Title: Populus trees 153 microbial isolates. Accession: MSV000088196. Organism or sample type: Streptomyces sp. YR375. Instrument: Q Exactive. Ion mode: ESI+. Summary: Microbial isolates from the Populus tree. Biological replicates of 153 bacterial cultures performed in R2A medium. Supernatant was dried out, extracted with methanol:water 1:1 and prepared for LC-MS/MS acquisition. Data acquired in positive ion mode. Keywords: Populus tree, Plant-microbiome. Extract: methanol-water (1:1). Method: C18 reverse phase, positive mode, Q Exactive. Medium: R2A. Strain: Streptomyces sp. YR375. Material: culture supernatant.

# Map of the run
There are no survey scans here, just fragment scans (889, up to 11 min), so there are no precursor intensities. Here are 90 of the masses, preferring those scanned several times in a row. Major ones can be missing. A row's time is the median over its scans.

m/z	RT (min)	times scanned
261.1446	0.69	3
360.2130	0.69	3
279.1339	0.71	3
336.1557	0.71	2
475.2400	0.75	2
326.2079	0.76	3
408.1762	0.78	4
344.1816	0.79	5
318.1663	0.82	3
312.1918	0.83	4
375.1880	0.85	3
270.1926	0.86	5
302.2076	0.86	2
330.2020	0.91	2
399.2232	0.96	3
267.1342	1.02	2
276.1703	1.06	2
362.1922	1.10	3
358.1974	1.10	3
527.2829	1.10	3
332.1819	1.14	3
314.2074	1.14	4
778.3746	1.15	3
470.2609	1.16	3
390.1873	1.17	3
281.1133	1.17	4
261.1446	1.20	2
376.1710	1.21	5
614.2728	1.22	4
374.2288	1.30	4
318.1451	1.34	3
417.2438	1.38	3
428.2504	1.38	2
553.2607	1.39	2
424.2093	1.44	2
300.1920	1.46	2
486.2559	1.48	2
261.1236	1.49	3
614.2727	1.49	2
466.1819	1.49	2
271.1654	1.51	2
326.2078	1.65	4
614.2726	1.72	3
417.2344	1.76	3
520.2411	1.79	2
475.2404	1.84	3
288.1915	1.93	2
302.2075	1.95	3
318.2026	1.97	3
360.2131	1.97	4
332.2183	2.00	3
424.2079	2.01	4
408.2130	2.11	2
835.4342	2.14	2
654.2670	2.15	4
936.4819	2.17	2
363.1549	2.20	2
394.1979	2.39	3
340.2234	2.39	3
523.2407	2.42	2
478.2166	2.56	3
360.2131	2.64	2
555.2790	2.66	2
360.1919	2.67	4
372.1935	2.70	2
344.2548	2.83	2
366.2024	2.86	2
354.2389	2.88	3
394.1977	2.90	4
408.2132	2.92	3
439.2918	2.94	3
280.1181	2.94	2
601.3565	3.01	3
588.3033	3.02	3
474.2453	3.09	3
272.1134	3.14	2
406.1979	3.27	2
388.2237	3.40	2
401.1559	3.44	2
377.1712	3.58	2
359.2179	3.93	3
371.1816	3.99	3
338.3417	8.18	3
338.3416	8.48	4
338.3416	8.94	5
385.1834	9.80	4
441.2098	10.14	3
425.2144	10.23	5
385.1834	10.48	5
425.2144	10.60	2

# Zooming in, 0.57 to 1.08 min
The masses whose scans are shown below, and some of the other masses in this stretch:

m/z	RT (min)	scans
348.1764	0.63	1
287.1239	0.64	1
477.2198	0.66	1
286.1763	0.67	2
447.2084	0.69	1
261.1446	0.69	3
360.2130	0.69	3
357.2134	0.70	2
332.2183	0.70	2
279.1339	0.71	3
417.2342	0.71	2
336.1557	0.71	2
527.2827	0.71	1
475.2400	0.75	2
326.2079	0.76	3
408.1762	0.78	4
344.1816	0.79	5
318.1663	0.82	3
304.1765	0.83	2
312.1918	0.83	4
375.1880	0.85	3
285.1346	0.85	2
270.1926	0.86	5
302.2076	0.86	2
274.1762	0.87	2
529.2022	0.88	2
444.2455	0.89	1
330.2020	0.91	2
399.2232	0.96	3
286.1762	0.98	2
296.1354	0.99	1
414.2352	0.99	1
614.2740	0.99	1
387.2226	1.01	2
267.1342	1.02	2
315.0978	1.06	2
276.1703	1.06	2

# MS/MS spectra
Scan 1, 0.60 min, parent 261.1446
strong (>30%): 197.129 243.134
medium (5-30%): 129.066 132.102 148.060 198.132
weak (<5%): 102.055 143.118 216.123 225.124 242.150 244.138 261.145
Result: Composition C11H21N2O5+; not identified further. Confidence 1.00. Class: Carboxylic acids and derivatives.
Annotated peaks:
261.145 precursor
243.134 C11H19N2O4+ (H2O lost)
225.124 C11H17N2O3+ (2 H2O lost)
197.129 C10H17N2O2+ (CH2O2 + H2O lost)
148.060 C5H10NO4+
132.102 C6H14NO2+
129.066 C5H9N2O2+

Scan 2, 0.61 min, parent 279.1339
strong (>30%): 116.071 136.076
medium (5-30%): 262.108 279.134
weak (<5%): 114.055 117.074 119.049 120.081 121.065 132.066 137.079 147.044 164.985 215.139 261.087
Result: [M+H]+, C14H18N2O4, NC(Cc1ccc(O)cc1)C(=O)N1CCCC1C(=O)O, tyrosyl-proline [level 2] Isomers are not excluded.
Annotated peaks:
279.134 precursor
262.108 C14H16NO4+ (NH3 lost)
147.044 C9H7O2+
136.076 C8H10NO+ tyrosine immonium
121.065 C8H9O+
119.049 C8H7O+
116.071 C5H10NO2+ (*N1CCCC1C(=O)O)
114.055 C5H8NO2+ (*N1CCCC1C(=O)O)

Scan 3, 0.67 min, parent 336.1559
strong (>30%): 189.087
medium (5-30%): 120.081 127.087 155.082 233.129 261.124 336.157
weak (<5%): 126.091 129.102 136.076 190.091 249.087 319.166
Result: Ion C16H22N3O5+, likely [M+H]+ of C16H21N3O5; structure open. Confidence 0.99.
Annotated peaks:
336.157 precursor
261.124 C14H17N2O3+ (C2H5NO2 lost)
233.129 C13H17N2O2+
189.087 C7H13N2O4+
155.082 C7H11N2O2+
127.087 C6H11N2O+
Candidates for C16H21N3O5 [M+H]+, with the chance of each:
0.11 NC(Cc1ccccc1)C(=O)N1CC(O)CC1C(=O)NCC(=O)O (in silico)
0.89 other

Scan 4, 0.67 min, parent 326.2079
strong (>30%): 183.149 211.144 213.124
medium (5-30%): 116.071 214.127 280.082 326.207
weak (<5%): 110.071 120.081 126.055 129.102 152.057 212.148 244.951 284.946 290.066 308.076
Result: Ion C16H28N3O4+, likely [M+H]+ of C16H27N3O4; structure open. Confidence 0.99.
Annotated peaks:
326.207 precursor
213.124 C10H17N2O3+
211.144 C11H19N2O2+
183.149 C10H19N2O+
116.071 C5H10NO2+
Candidates for C16H27N3O4 [M+H]+, with the chance of each:
0.47 Ile-Pro-Pro, CCC(C)C(N)C(=O)N1CCCC1C(=O)N1CCCC1C(=O)O
0.32 Leu-Pro-Pro, CC(C)CC(N)C(=O)N1CCCC1C(=O)N1CCCC1C(=O)O
0.21 other

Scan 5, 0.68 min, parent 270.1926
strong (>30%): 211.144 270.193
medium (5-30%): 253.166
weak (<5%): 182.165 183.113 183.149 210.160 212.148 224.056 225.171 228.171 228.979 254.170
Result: Ion C12H24N5O2+, likely [M+H]+ of C12H23N5O2; structure open. Confidence 0.98. Class: Carboxylic acids and derivatives.
Annotated peaks:
270.193 precursor
253.166 C12H21N4O2+ (NH3 lost)
211.144 C11H19N2O2+ (CH5N3 lost)
210.160 C11H20N3O+ (CH4N2O lost)
183.149 C10H19N2O+ (C2H5N3O lost)
182.165 C10H20N3+ (C2H4N2O2 lost)
Candidates for C12H23N5O2 [M+H]+, with the chance of each:
0.42 cyclo(L-Leu-Arg), CC(C)CC1NC(=O)C(CCCNC(=N)N)NC1=O
0.04 CCC(C)C1NC(=O)C(CCCNC(=N)N)NC1=O (in silico)
0.54 other

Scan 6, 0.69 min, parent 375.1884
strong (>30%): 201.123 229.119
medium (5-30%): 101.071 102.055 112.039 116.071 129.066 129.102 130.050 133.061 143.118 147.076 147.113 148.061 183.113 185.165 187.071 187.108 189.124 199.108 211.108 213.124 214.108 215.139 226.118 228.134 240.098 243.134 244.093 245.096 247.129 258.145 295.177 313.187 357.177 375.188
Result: Ion C15H27N4O7+, likely [M+H]+ of C15H26N4O7; structure open. Confidence 0.93.
Annotated peaks:
375.188 precursor
357.177 C15H25N4O6+ (H2O lost)
313.187 C14H25N4O4+ (CH2O3 lost)
295.177 C14H23N4O3+ (CH4O4 lost)
258.145 C11H20N3O4+
247.129 C10H19N2O5+
244.093 C9H14N3O5+
243.134 C11H19N2O4+
240.098 C10H14N3O4+
229.119 C10H17N2O4+
228.134 C10H18N3O3+
226.118 C10H16N3O3+
215.139 C10H19N2O3+
214.108 C10H16NO4+
213.124 C10H17N2O3+
211.108 C10H15N2O3+
201.123 C9H17N2O3+
199.108 C9H15N2O3+
189.124 C8H17N2O3+
187.108 C8H15N2O3+
187.071 C7H11N2O4+
185.165 C10H21N2O+
183.113 C9H15N2O2+
148.061 C5H10NO4+
147.113 C6H15N2O2+
147.076 C5H11N2O3+
143.118 C7H15N2O+
133.061 C4H9N2O3+
130.050 C5H8NO3+
129.066 C5H9N2O2+
116.071 C5H10NO2+
112.039 C5H6NO2+
102.055 C4H8NO2+
101.071 C4H9N2O+

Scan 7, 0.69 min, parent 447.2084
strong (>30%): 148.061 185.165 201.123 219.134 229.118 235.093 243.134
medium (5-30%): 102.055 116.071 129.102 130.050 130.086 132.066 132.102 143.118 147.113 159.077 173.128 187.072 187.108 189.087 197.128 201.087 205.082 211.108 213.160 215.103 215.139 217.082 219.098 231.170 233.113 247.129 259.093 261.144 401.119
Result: Tentative formulas, best first: C18H31N4O9+ 0.34. Low-mass fragments fit 173.128 C8H17N2O2+, 159.077 C6H11N2O3+, 148.061 C5H10NO4+, 147.113 C6H15N2O2+, 143.118 C7H15N2O+, 132.102 C6H14NO2+, 132.066 C5H10NO3+, 130.086 C6H12NO2+, 130.050 C5H8NO3+, 116.071 C5H10NO2+, 102.055 C4H8NO2+.

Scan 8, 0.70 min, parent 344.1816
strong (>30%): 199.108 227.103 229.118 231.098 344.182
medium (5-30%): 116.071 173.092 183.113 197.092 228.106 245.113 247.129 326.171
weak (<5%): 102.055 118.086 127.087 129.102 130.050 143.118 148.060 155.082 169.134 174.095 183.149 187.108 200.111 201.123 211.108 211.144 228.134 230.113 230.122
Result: Ion C15H26N3O6+, likely [M+H]+ of C15H25N3O6; structure open. Confidence 0.99. Class: Carboxylic acids and derivatives.
Annotated peaks:
344.182 precursor
326.171 C15H24N3O5+ (H2O lost)
247.129 C10H19N2O5+ (C5H7NO lost)
245.113 C10H17N2O5+ (C5H9NO lost)
231.098 C9H15N2O5+
229.118 C10H17N2O4+
227.103 C10H15N2O4+
199.108 C9H15N2O3+
197.092 C9H13N2O3+
183.149 C10H19N2O+
183.113 C9H15N2O2+
173.092 C7H13N2O3+
116.071 C5H10NO2+
Candidates for C15H25N3O6 [M+H]+, with the chance of each:
0.43 Pro-Glu-Val, CC(C)C(NC(=O)C(CCC(=O)O)NC(=O)C1CCCN1)C(=O)O
0.57 other

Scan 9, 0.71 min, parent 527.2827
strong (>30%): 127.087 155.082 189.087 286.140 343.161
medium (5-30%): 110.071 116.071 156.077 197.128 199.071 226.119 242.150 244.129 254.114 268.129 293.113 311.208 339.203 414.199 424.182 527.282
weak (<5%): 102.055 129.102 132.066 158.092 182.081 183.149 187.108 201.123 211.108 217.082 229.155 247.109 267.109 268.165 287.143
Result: Ion C23H39N6O8+, likely [M+H]+ of C23H38N6O8; structure open. Confidence 0.84. Class: Polypeptides.
Annotated peaks:
527.282 precursor
424.182 C18H26N5O7+
414.199 C17H28N5O7+
343.161 C14H23N4O6+
293.113 C14H17N2O5+
286.140 C12H20N3O5+
268.165 C13H22N3O3+
268.129 C12H18N3O4+
254.114 C11H16N3O4+
244.129 C10H18N3O4+
242.150 C11H20N3O3+
226.119 C10H16N3O3+
217.082 C8H13N2O5+
211.108 C10H15N2O3+
201.123 C9H17N2O3+
199.071 C8H11N2O4+
197.128 C10H17N2O2+
189.087 C7H13N2O4+
183.149 C10H19N2O+
182.081 C9H12NO3+
156.077 C6H10N3O2+
155.082 C7H11N2O2+
127.087 C6H11N2O+
116.071 C5H10NO2+
110.071 C5H8N3+
102.055 C4H8NO2+

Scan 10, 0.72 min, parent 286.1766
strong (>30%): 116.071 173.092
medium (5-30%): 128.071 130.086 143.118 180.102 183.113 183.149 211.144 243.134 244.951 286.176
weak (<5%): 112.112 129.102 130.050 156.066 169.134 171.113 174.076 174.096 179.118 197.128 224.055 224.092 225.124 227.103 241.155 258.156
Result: Ion C13H24N3O4+, likely [M+H]+ of C13H23N3O4; structure open. Confidence 0.99.
Annotated peaks:
286.176 precursor
243.134 C11H19N2O4+ (C2H5N lost)
211.144 C11H19N2O2+ (C2H5NO2 lost)
183.149 C10H19N2O+
183.113 C9H15N2O2+
180.102 C10H14NO2+
173.092 C7H13N2O3+
143.118 C7H15N2O+
130.086 C6H12NO2+
130.050 C5H8NO3+
128.071 C6H10NO2+
116.071 C5H10NO2+

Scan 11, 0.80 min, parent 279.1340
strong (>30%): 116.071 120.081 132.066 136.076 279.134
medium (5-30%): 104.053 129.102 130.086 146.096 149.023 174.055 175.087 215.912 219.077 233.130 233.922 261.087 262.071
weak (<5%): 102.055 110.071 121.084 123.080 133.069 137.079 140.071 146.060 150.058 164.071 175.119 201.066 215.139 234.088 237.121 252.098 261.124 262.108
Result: Composition C14H19N2O4+; not identified further. Confidence 1.00.
Annotated peaks:
279.134 precursor
262.108 C14H16NO4+ (NH3 lost)
261.124 C14H17N2O3+ (H2O lost)
219.077 C11H11N2O3+ (C3H8O lost)
201.066 C11H9N2O2+
175.087 C10H11N2O+
174.055 C10H8NO2+
164.071 C9H10NO2+
149.023 C8H5O3+
146.096 C10H12N+
140.071 C7H10NO2+
136.076 C8H10NO+
132.066 C5H10NO3+
130.086 C6H12NO2+
123.080 C8H11O+
116.071 C5H10NO2+

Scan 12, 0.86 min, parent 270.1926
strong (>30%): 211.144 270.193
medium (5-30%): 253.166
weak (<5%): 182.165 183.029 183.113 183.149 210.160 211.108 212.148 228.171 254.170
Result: Ion C12H24N5O2+, likely [M+H]+ of C12H23N5O2; structure open. Confidence 0.99. Class: Carboxylic acids and derivatives.
Annotated peaks:
270.193 precursor
253.166 C12H21N4O2+ (NH3 lost)
211.144 C11H19N2O2+ (CH5N3 lost)
210.160 C11H20N3O+ (CH4N2O lost)
183.149 C10H19N2O+ (C2H5N3O lost)
Candidates for C12H23N5O2 [M+H]+, with the chance of each:
0.43 cyclo(L-Leu-Arg), CC(C)CC1NC(=O)C(CCCNC(=N)N)NC1=O
0.04 CCC(C)C1NC(=O)C(CCCNC(=N)N)NC1=O (in silico)
0.53 other

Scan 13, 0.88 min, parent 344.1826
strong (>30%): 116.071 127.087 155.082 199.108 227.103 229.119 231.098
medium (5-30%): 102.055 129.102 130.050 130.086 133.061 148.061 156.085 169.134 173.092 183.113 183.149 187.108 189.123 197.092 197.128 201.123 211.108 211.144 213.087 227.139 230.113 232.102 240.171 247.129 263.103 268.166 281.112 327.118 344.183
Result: Ion C15H26N3O6+, likely [M+H]+ of C15H25N3O6; structure open. Confidence 0.97.
Annotated peaks:
344.183 precursor
268.166 C13H22N3O3+ (C2H4O3 lost)
263.103 C13H15N2O4+
247.129 C10H19N2O5+ (C5H7NO lost)
240.171 C12H22N3O2+
231.098 C9H15N2O5+
230.113 C9H16N3O4+
229.119 C10H17N2O4+
227.139 C11H19N2O3+
227.103 C10H15N2O4+
213.087 C9H13N2O4+
211.144 C11H19N2O2+
211.108 C10H15N2O3+
201.123 C9H17N2O3+
199.108 C9H15N2O3+
197.128 C10H17N2O2+
197.092 C9H13N2O3+
189.123 C8H17N2O3+
187.108 C8H15N2O3+
183.149 C10H19N2O+
183.113 C9H15N2O2+
173.092 C7H13N2O3+
169.134 C9H17N2O+
155.082 C7H11N2O2+
148.061 C5H10NO4+
133.061 C4H9N2O3+
130.086 C6H12NO2+
130.050 C5H8NO3+
127.087 C6H11N2O+
116.071 C5H10NO2+
102.055 C4H8NO2+

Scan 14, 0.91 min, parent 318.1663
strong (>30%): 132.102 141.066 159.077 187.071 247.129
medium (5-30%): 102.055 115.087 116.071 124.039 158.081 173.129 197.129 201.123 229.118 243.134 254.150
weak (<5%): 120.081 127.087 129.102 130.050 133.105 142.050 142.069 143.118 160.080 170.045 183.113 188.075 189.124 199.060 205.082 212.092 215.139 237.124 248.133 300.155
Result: Ion C13H24N3O6+, likely [M+H]+ of C13H23N3O6; structure open. Confidence 0.99.
Annotated peaks:
254.150 C12H20N3O3+ (CH2O2 + H2O lost)
247.129 C10H19N2O5+ (C3H5NO lost)
243.134 C11H19N2O4+ (C2H5NO2 lost)
229.118 C10H17N2O4+ (C3H7NO2 lost)
201.123 C9H17N2O3+
197.129 C10H17N2O2+
187.071 C7H11N2O4+
173.129 C8H17N2O2+
159.077 C6H11N2O3+
158.081 C7H12NO3+
141.066 C6H9N2O2+
132.102 C6H14NO2+
124.039 C6H6NO2+
116.071 C5H10NO2+
115.087 C5H11N2O+
102.055 C4H8NO2+

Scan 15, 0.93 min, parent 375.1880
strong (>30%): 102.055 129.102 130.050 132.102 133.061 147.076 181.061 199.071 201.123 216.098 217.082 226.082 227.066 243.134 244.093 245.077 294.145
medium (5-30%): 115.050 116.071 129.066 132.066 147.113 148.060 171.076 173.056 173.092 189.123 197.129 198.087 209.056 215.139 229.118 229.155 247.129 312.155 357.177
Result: Ion C15H27N4O7+, likely [M+H]+ of C15H26N4O7; structure open. Confidence 0.96.
Annotated peaks:
357.177 C15H25N4O6+ (H2O lost)
312.155 C14H22N3O5+ (CH5NO2 lost)
294.145 C14H20N3O4+
247.129 C10H19N2O5+
245.077 C9H13N2O6+
244.093 C9H14N3O5+
243.134 C11H19N2O4+
229.155 C11H21N2O3+
229.118 C10H17N2O4+
227.066 C9H11N2O5+
226.082 C9H12N3O4+
217.082 C8H13N2O5+
216.098 C8H14N3O4+
215.139 C10H19N2O3+
201.123 C9H17N2O3+
199.071 C8H11N2O4+
198.087 C8H12N3O3+
197.129 C10H17N2O2+
189.123 C8H17N2O3+
181.061 C8H9N2O3+
173.092 C7H13N2O3+
173.056 C6H9N2O4+
171.076 C7H11N2O3+
148.060 C5H10NO4+
147.113 C6H15N2O2+
147.076 C5H11N2O3+
133.061 C4H9N2O3+
132.102 C6H14NO2+
132.066 C5H10NO3+
130.050 C5H8NO3+
129.066 C5H9N2O2+
116.071 C5H10NO2+
115.050 C4H7N2O2+
102.055 C4H8NO2+

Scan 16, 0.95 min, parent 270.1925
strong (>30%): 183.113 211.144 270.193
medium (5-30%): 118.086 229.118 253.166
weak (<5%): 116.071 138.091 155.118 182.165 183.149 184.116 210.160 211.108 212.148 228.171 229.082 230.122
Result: Ion C12H24N5O2+, likely [M+H]+ of C12H23N5O2; structure open. Confidence 0.96. Class: Carboxylic acids and derivatives.
Annotated peaks:
270.193 precursor
253.166 C12H21N4O2+ (NH3 lost)
211.144 C11H19N2O2+ (CH5N3 lost)
210.160 C11H20N3O+ (CH4N2O lost)
183.149 C10H19N2O+ (C2H5N3O lost)
183.113 C9H15N2O2+ (C3H9N3 lost)
118.086 C5H12NO2+
Candidates for C12H23N5O2 [M+H]+, with the chance of each:
0.50 cyclo(L-Leu-Arg), CC(C)CC1NC(=O)C(CCCNC(=N)N)NC1=O
0.06 CCC(C)C1NC(=O)C(CCCNC(=N)N)NC1=O (in silico)
0.44 other

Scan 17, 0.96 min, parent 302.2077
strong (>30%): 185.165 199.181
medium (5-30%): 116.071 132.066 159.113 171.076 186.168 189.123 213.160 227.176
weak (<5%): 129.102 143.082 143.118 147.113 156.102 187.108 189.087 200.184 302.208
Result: Ion C14H28N3O4+, likely [M+H]+ of C14H27N3O4; structure open. Confidence 0.95.
Annotated peaks:
302.208 precursor
227.176 C12H23N2O2+ (C2H5NO2 lost)
213.160 C11H21N2O2+ (C3H7NO2 lost)
199.181 C11H23N2O+
189.123 C8H17N2O3+
185.165 C10H21N2O+
171.076 C7H11N2O3+
159.113 C7H15N2O2+
132.066 C5H10NO3+
116.071 C5H10NO2+

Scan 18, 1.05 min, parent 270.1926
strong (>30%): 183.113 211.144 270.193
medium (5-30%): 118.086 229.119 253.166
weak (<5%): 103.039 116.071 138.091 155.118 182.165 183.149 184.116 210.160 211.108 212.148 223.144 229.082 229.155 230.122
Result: Ion C12H24N5O2+, likely [M+H]+ of C12H23N5O2; structure open. Confidence 0.96.
Annotated peaks:
270.193 precursor
253.166 C12H21N4O2+ (NH3 lost)
211.144 C11H19N2O2+ (CH5N3 lost)
210.160 C11H20N3O+ (CH4N2O lost)
183.149 C10H19N2O+ (C2H5N3O lost)
183.113 C9H15N2O2+ (C3H9N3 lost)
118.086 C5H12NO2+
116.071 C5H10NO2+
Candidates for C12H23N5O2 [M+H]+, with the chance of each:
0.50 cyclo(L-Leu-Arg), CC(C)CC1NC(=O)C(CCCNC(=N)N)NC1=O
0.06 CCC(C)C1NC(=O)C(CCCNC(=N)N)NC1=O (in silico)
0.44 other

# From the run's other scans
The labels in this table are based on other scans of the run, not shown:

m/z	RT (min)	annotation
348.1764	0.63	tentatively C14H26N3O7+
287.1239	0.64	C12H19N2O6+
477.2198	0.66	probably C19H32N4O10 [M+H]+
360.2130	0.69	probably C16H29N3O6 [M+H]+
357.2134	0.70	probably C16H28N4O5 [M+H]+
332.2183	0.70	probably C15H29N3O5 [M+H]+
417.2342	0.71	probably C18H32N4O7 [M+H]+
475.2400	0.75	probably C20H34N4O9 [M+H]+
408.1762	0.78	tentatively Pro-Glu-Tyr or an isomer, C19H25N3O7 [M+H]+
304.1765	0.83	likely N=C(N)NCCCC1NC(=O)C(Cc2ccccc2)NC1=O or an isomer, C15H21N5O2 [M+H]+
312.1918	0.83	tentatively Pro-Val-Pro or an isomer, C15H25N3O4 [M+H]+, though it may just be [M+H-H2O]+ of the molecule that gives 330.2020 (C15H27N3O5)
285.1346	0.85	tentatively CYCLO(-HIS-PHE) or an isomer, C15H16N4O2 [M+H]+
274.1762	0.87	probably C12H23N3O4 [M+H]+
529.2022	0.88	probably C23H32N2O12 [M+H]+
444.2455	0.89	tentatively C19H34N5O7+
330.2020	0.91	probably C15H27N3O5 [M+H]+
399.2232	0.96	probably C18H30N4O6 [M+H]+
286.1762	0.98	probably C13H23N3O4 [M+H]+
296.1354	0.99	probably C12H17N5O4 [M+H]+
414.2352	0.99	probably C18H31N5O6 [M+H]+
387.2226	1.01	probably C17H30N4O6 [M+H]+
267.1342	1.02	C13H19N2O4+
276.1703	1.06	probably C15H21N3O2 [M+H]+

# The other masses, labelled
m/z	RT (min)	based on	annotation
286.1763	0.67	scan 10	probably C13H23N3O4 [M+H]+
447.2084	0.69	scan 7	no label
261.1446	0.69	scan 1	C11H21N2O5+
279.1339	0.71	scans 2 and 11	putatively tyrosyl-proline, C14H18N2O4 [M+H]+
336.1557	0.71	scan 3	probably C16H21N3O5 [M+H]+
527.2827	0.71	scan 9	probably C23H38N6O8 [M+H]+
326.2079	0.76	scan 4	probably C16H27N3O4 [M+H]+
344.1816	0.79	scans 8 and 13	probably C15H25N3O6 [M+H]+
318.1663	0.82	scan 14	probably C13H23N3O6 [M+H]+
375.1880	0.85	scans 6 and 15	probably C15H26N4O7 [M+H]+
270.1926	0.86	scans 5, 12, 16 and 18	probably C12H23N5O2 [M+H]+
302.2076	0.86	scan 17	probably C14H27N3O4 [M+H]+
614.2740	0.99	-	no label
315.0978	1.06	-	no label